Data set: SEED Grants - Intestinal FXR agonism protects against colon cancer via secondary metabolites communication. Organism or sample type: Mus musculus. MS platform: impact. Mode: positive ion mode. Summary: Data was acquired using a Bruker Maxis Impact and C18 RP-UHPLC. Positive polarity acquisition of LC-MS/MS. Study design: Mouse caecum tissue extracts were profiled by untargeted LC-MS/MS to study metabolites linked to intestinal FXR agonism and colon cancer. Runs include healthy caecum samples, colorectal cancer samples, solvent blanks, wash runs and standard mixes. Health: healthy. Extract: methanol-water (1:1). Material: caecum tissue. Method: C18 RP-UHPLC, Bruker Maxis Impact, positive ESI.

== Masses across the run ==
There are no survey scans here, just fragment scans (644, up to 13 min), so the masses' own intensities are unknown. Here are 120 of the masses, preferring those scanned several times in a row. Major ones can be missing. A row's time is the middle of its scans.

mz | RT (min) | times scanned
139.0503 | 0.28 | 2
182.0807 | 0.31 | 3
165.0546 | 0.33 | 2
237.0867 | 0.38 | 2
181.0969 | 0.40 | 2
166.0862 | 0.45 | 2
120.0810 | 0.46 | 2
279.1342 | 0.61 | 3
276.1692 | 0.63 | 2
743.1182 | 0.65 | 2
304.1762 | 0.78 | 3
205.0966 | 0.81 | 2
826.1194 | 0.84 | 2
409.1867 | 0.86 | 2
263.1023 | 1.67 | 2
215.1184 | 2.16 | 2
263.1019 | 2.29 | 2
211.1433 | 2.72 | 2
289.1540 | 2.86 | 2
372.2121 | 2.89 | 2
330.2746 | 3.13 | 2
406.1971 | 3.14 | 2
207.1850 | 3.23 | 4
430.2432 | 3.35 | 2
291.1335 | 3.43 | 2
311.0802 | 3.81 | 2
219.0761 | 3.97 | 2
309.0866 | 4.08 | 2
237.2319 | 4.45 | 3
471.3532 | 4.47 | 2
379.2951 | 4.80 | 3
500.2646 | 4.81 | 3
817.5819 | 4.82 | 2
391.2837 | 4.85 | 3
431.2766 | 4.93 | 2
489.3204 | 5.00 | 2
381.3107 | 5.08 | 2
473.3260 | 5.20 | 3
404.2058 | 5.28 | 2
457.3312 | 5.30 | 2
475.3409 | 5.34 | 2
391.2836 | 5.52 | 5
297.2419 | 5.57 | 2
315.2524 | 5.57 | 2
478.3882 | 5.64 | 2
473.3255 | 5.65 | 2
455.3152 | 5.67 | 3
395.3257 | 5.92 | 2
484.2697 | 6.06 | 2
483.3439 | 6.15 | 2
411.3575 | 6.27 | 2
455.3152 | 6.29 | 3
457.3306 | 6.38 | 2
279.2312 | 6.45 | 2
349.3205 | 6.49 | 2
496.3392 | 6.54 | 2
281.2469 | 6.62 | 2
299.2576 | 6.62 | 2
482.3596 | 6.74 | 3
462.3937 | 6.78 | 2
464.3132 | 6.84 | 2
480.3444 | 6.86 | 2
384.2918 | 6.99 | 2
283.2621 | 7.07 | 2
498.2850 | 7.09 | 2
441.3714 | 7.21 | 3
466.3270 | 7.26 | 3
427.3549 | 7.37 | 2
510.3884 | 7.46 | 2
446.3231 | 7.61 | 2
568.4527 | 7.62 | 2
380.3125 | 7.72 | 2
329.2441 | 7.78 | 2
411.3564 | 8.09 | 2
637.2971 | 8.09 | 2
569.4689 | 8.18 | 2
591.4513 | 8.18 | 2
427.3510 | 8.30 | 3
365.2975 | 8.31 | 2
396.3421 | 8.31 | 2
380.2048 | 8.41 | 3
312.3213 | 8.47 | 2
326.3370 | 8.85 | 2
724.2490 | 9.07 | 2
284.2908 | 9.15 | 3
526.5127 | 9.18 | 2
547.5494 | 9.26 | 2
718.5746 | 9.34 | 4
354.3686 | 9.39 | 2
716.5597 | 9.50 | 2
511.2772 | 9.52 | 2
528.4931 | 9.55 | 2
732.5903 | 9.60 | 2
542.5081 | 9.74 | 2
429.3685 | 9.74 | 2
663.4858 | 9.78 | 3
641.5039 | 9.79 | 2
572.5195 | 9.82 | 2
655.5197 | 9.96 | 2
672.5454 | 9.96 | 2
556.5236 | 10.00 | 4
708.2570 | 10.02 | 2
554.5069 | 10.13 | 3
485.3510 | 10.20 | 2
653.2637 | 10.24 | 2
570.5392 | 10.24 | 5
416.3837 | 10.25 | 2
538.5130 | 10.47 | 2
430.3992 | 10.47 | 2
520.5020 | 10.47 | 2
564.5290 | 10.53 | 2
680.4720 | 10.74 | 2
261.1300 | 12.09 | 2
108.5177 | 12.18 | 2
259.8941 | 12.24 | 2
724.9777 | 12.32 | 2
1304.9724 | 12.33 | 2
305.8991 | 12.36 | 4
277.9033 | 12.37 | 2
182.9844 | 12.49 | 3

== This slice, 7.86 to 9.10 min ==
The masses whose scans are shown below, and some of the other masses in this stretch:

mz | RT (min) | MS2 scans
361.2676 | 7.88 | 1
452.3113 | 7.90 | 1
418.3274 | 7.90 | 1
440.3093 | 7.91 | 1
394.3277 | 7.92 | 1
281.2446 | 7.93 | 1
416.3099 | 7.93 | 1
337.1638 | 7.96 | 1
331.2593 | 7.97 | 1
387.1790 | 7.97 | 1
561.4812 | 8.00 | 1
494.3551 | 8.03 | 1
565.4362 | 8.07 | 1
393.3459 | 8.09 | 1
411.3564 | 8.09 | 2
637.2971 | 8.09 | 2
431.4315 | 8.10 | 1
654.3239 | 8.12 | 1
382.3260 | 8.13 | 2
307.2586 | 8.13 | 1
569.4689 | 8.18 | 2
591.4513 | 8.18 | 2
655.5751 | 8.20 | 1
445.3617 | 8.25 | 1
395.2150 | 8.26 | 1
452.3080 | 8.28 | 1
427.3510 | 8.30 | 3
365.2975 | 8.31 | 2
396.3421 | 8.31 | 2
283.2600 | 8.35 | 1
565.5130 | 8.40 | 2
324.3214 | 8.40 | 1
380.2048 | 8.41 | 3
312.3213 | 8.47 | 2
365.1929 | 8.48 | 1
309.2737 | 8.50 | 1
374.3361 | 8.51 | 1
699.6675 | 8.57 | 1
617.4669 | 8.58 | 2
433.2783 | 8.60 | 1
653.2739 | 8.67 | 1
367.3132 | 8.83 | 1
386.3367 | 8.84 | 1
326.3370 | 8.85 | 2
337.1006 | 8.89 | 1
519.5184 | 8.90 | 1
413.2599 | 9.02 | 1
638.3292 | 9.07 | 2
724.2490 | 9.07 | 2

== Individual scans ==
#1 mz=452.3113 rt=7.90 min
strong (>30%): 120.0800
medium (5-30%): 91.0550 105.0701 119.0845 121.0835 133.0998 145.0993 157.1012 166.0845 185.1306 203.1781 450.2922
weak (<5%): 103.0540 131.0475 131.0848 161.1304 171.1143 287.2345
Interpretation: By mass alone: 157.1012 C12H13+, 120.0800 C8H10N+, 105.0701 C8H9+, 91.0550 C7H7+.

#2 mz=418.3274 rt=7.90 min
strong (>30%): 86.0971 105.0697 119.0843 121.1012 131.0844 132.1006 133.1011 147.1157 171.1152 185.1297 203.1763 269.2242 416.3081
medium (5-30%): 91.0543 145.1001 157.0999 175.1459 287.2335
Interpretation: By mass alone: 133.1011 C10H13+, 121.1012 C9H13+, 105.0697 C8H9+, 91.0543 C7H7+, 86.0971 C5H12N+.

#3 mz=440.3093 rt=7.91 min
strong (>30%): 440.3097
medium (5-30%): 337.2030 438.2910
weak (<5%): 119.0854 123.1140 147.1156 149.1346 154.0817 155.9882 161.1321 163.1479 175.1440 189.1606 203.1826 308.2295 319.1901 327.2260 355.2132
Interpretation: Best ion formula, uncertain: C26H43NNaO3+. This ion alone may not settle the call.

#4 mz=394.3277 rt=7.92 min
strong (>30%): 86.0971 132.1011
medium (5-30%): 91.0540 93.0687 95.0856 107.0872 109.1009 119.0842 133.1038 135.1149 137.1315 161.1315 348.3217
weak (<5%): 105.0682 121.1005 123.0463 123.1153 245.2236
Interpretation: A weak lead: FA 18:2 amide of leucine, C24H43NO3, [M+H]+.
Peaks: 86.0971 C5H12N+; 91.0540 C7H7+; 93.0687 C7H9+; 95.0856 C7H11+; 109.1009 C8H13+; 121.1005 C9H13+; 132.1011 C6H14NO2+; 137.1315 C10H17+; 161.1315 C12H17+

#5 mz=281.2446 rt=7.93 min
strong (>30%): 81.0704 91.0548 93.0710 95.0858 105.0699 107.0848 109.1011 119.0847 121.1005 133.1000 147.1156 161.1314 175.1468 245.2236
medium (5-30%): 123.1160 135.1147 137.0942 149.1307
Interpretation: Likely formula C18H32O2 ([M+H]+, ion C18H33O2+).
Peaks: 81.0704 C6H9+; 91.0548 C7H7+; 95.0858 C7H11+; 105.0699 C8H9+; 107.0848 C8H11+; 109.1011 C8H13+; 119.0847 C9H11+; 121.1005 C9H13+; 123.1160 C9H15+; 133.1000 C10H13+; 147.1156 C11H15+

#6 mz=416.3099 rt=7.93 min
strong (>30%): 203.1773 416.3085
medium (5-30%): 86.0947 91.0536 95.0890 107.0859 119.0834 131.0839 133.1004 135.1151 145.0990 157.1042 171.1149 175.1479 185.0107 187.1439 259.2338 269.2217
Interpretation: Comes out with scan 4, and together they fit one molecule, C24H43NO3, as [M+H]+ there and [M+Na]+ here. Without that clue: By mass alone: 133.1004 C10H13+, 107.0859 C8H11+, 91.0536 C7H7+.

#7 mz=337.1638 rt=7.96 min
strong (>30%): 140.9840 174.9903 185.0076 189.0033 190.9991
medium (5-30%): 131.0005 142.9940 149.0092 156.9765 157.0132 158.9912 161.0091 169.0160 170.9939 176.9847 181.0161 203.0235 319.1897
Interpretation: Reads as metal adduct ion.

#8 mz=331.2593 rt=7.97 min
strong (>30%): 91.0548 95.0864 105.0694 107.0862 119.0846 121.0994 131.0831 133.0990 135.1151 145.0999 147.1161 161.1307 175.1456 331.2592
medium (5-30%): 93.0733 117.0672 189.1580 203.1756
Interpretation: A weak lead: FA 18:2 ethyl ester, C20H36O2, [M+Na]+. This ion alone may not settle the call.
Peaks: 91.0548 C7H7+; 105.0694 C8H9+; 107.0862 C8H11+; 119.0846 C9H11+; 147.1161 C11H15+; 331.2592 precursor

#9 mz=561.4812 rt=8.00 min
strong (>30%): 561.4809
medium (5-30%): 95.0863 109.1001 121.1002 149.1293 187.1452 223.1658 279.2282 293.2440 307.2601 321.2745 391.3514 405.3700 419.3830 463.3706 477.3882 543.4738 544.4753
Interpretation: Appears at about the same time as scan 5, and together they fit one molecule, C18H32O2, as [M+H]+ there and [2M+H]+ here. Without that clue: By mass alone: 121.1002 C9H13+, 95.0863 C7H11+. Candidate ion formulas, none certain: C31H65N2O6+ 0.48.

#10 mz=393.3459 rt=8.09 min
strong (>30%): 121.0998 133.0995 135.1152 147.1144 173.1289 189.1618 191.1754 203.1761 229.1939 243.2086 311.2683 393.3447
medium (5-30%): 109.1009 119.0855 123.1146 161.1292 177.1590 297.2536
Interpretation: By mass alone: 119.0855 C9H11+, 109.1009 C8H13+.

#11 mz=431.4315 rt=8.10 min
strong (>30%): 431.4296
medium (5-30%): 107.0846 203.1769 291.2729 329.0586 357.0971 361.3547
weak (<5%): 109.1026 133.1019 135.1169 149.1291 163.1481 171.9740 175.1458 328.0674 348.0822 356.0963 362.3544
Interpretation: By mass alone: 163.1481 C12H19+, 135.1169 C10H15+, 133.1019 C10H13+, 107.0846 C8H11+.

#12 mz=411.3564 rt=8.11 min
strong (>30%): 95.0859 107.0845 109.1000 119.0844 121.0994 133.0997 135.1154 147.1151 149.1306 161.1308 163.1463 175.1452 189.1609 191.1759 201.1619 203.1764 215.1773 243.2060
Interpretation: By mass alone: 95.0859 C7H11+.

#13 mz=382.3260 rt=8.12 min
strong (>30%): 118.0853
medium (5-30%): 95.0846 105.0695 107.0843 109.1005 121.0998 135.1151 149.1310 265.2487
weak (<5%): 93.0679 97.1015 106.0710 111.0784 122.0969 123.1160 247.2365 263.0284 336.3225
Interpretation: By mass alone: 118.0853 C5H12NO2+, 109.1005 C8H13+, 105.0695 C8H9+, 95.0846 C7H11+.

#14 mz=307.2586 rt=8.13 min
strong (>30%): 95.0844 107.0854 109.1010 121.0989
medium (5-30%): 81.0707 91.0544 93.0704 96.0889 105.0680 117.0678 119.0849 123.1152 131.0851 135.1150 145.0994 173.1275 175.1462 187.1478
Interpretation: By mass alone: 107.0854 C8H11+, 93.0704 C7H9+, 91.0544 C7H7+, 81.0707 C6H9+.

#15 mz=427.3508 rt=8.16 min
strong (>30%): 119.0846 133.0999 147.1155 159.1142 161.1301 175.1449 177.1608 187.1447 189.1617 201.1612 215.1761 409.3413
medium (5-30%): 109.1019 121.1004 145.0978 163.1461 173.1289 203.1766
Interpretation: Neutral losses: H2O to 409.3413. By mass alone: 121.1004 C9H13+, 119.0846 C9H11+, 109.1019 C8H13+.

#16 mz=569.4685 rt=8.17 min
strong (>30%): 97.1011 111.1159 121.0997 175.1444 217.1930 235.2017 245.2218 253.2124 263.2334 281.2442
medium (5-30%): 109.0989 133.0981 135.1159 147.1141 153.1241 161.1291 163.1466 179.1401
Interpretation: By mass alone: 135.1159 C10H15+, 111.1159 C8H15+, 97.1011 C7H13+.

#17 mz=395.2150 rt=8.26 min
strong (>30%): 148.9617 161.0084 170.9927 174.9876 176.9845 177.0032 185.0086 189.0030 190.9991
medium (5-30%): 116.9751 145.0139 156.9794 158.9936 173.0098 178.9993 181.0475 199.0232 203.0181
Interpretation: By mass alone: 145.0139 C5H5O5+.

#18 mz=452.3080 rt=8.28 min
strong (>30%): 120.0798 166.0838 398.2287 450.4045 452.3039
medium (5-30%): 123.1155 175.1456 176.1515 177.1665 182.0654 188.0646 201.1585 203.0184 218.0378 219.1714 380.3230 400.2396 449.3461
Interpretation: No annotation.

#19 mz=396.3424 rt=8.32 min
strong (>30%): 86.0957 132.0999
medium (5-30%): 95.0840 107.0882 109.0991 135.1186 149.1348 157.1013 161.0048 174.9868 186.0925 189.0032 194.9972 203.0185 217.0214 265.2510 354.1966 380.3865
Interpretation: By mass alone: 157.1013 C12H13+, 86.0957 C5H12N+.

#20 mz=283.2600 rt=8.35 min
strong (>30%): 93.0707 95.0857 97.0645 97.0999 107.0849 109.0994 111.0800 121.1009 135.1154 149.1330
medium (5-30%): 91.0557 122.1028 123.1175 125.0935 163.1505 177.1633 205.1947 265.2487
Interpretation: Likely formula C18H34O2 ([M+H]+, ion C18H35O2+). Likely class: Fatty Acyls.
Peaks: 93.0707 C7H9+; 95.0857 C7H11+; 97.0645 C6H9O+; 107.0849 C8H11+; 111.0800 C7H11O+; 121.1009 C9H13+; 123.1175 C9H15+; 149.1330 C11H17+; 205.1947 C15H25+

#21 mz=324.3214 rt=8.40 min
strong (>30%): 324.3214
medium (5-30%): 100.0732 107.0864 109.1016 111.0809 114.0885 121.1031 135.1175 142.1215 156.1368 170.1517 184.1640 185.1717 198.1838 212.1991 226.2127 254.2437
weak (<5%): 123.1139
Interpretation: By mass alone: 111.0809 C7H11O+, 109.1016 C8H13+, 107.0864 C8H11+.

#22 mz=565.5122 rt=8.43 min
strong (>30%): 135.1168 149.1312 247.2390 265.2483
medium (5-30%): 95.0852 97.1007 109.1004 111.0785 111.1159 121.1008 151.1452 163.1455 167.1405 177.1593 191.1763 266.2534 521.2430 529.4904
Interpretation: Elutes with scan 20, and the two masses fit one molecule, C18H34O2, as [M+H]+ there and [2M+H]+ here. Without that clue: Neutral losses: 2 H2O to 529.4904. By mass alone: 135.1168 C10H15+, 121.1008 C9H13+, 111.1159 C8H15+, 109.1004 C8H13+, 97.1007 C7H13+, 95.0852 C7H11+.

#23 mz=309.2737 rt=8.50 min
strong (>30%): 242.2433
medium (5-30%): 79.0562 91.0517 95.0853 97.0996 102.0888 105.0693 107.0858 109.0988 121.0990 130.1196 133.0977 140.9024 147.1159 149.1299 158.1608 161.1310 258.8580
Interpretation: By mass alone: 107.0858 C8H11+, 105.0693 C8H9+, 95.0853 C7H11+.

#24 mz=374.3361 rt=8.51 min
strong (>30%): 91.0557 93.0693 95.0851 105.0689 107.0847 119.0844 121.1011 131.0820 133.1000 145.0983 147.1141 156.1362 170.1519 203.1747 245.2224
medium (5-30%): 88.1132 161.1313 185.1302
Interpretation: By mass alone: 121.1011 C9H13+, 107.0847 C8H11+, 105.0689 C8H9+, 95.0851 C7H11+, 93.0693 C7H9+.

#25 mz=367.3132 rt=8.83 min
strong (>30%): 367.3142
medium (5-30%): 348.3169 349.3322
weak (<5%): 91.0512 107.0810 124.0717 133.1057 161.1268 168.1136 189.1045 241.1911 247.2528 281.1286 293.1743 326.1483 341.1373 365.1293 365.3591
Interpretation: By mass alone: 107.0810 C3H11N2O2+.

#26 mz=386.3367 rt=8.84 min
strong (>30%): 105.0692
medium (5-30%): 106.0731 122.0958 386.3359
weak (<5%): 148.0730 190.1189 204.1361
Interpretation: By mass alone: 122.0958 C8H12N+, 105.0692 C8H9+. Candidate ion formulas, none certain: C21H44N3O3+ 0.21.

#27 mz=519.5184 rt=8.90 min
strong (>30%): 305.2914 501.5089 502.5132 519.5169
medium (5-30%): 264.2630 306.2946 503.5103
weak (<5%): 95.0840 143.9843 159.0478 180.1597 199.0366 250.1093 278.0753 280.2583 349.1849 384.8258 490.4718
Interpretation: Reads as inorganic or metal-containing ion.

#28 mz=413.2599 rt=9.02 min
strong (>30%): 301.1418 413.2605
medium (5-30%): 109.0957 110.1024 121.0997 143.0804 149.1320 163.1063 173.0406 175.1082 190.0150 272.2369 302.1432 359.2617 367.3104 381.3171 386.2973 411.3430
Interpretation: By mass alone: 149.1320 C11H17+.

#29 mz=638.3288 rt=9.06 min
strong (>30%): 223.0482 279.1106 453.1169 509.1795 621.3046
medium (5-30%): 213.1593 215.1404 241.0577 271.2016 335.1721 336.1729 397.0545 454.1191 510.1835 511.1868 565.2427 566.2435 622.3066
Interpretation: Neutral losses: NH3 to 621.3046. Candidate ion formulas, none certain: C34H49NNaO9+ 0.11.

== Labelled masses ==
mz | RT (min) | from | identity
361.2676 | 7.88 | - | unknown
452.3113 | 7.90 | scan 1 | unknown
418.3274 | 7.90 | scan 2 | unknown
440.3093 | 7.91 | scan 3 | tentatively C26H43NNaO3+
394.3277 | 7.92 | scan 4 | tentatively FA 18:2 amide of leucine, C24H43NO3 [M+H]+
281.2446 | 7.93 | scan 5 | probably C18H32O2 [M+H]+
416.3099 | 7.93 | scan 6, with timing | probably [M+Na]+ of the molecule that gives 394.3277 (tentatively FA 18:2 amide of leucine)
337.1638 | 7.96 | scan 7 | probably a metal adduct ion
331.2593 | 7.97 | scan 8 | tentatively FA 18:2 ethyl ester, C20H36O2 [M+Na]+
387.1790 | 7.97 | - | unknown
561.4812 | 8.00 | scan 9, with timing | probably [2M+H]+ of the molecule that gives 281.2446 (C18H32O2)
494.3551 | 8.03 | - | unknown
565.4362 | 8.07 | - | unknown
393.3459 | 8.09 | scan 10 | unknown
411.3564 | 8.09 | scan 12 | unknown
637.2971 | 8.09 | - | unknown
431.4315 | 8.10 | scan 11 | unknown
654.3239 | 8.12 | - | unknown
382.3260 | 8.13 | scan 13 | unknown
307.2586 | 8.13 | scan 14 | unknown
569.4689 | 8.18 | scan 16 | unknown
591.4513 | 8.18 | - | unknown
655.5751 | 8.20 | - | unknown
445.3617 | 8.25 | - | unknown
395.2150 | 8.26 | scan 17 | unknown
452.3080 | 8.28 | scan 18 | unknown
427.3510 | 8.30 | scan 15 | unknown
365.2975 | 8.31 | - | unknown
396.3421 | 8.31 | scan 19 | unknown
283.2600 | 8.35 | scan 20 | probably C18H34O2 [M+H]+
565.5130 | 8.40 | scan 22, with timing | probably [2M+H]+ of the molecule that gives 283.2600 (C18H34O2)
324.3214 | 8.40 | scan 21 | unknown
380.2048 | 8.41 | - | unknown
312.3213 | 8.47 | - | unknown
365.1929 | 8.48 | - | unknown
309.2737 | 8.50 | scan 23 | unknown
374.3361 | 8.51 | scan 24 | unknown
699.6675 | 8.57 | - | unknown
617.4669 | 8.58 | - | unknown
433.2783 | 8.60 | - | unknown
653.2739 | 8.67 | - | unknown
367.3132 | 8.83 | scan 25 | unknown
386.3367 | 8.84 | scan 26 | unknown
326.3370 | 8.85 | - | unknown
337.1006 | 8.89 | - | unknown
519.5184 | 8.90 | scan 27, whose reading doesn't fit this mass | unknown
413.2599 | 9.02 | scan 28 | unknown
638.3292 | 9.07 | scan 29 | unknown
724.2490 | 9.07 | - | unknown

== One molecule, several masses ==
- At 7.92 min, 2 masses probably come from one molecule, tentatively FA 18:2 amide of leucine (C24H43NO3): 394.3277 [M+H]+ and 416.3099 [M+Na]+.
- At 7.93 min, 2 masses probably come from one molecule, C18H32O2: 281.2446 [M+H]+ and 561.4812 [2M+H]+.
- At 8.35 min, 2 masses probably come from one molecule, C18H34O2: 283.2600 [M+H]+ and 565.5130 [2M+H]+.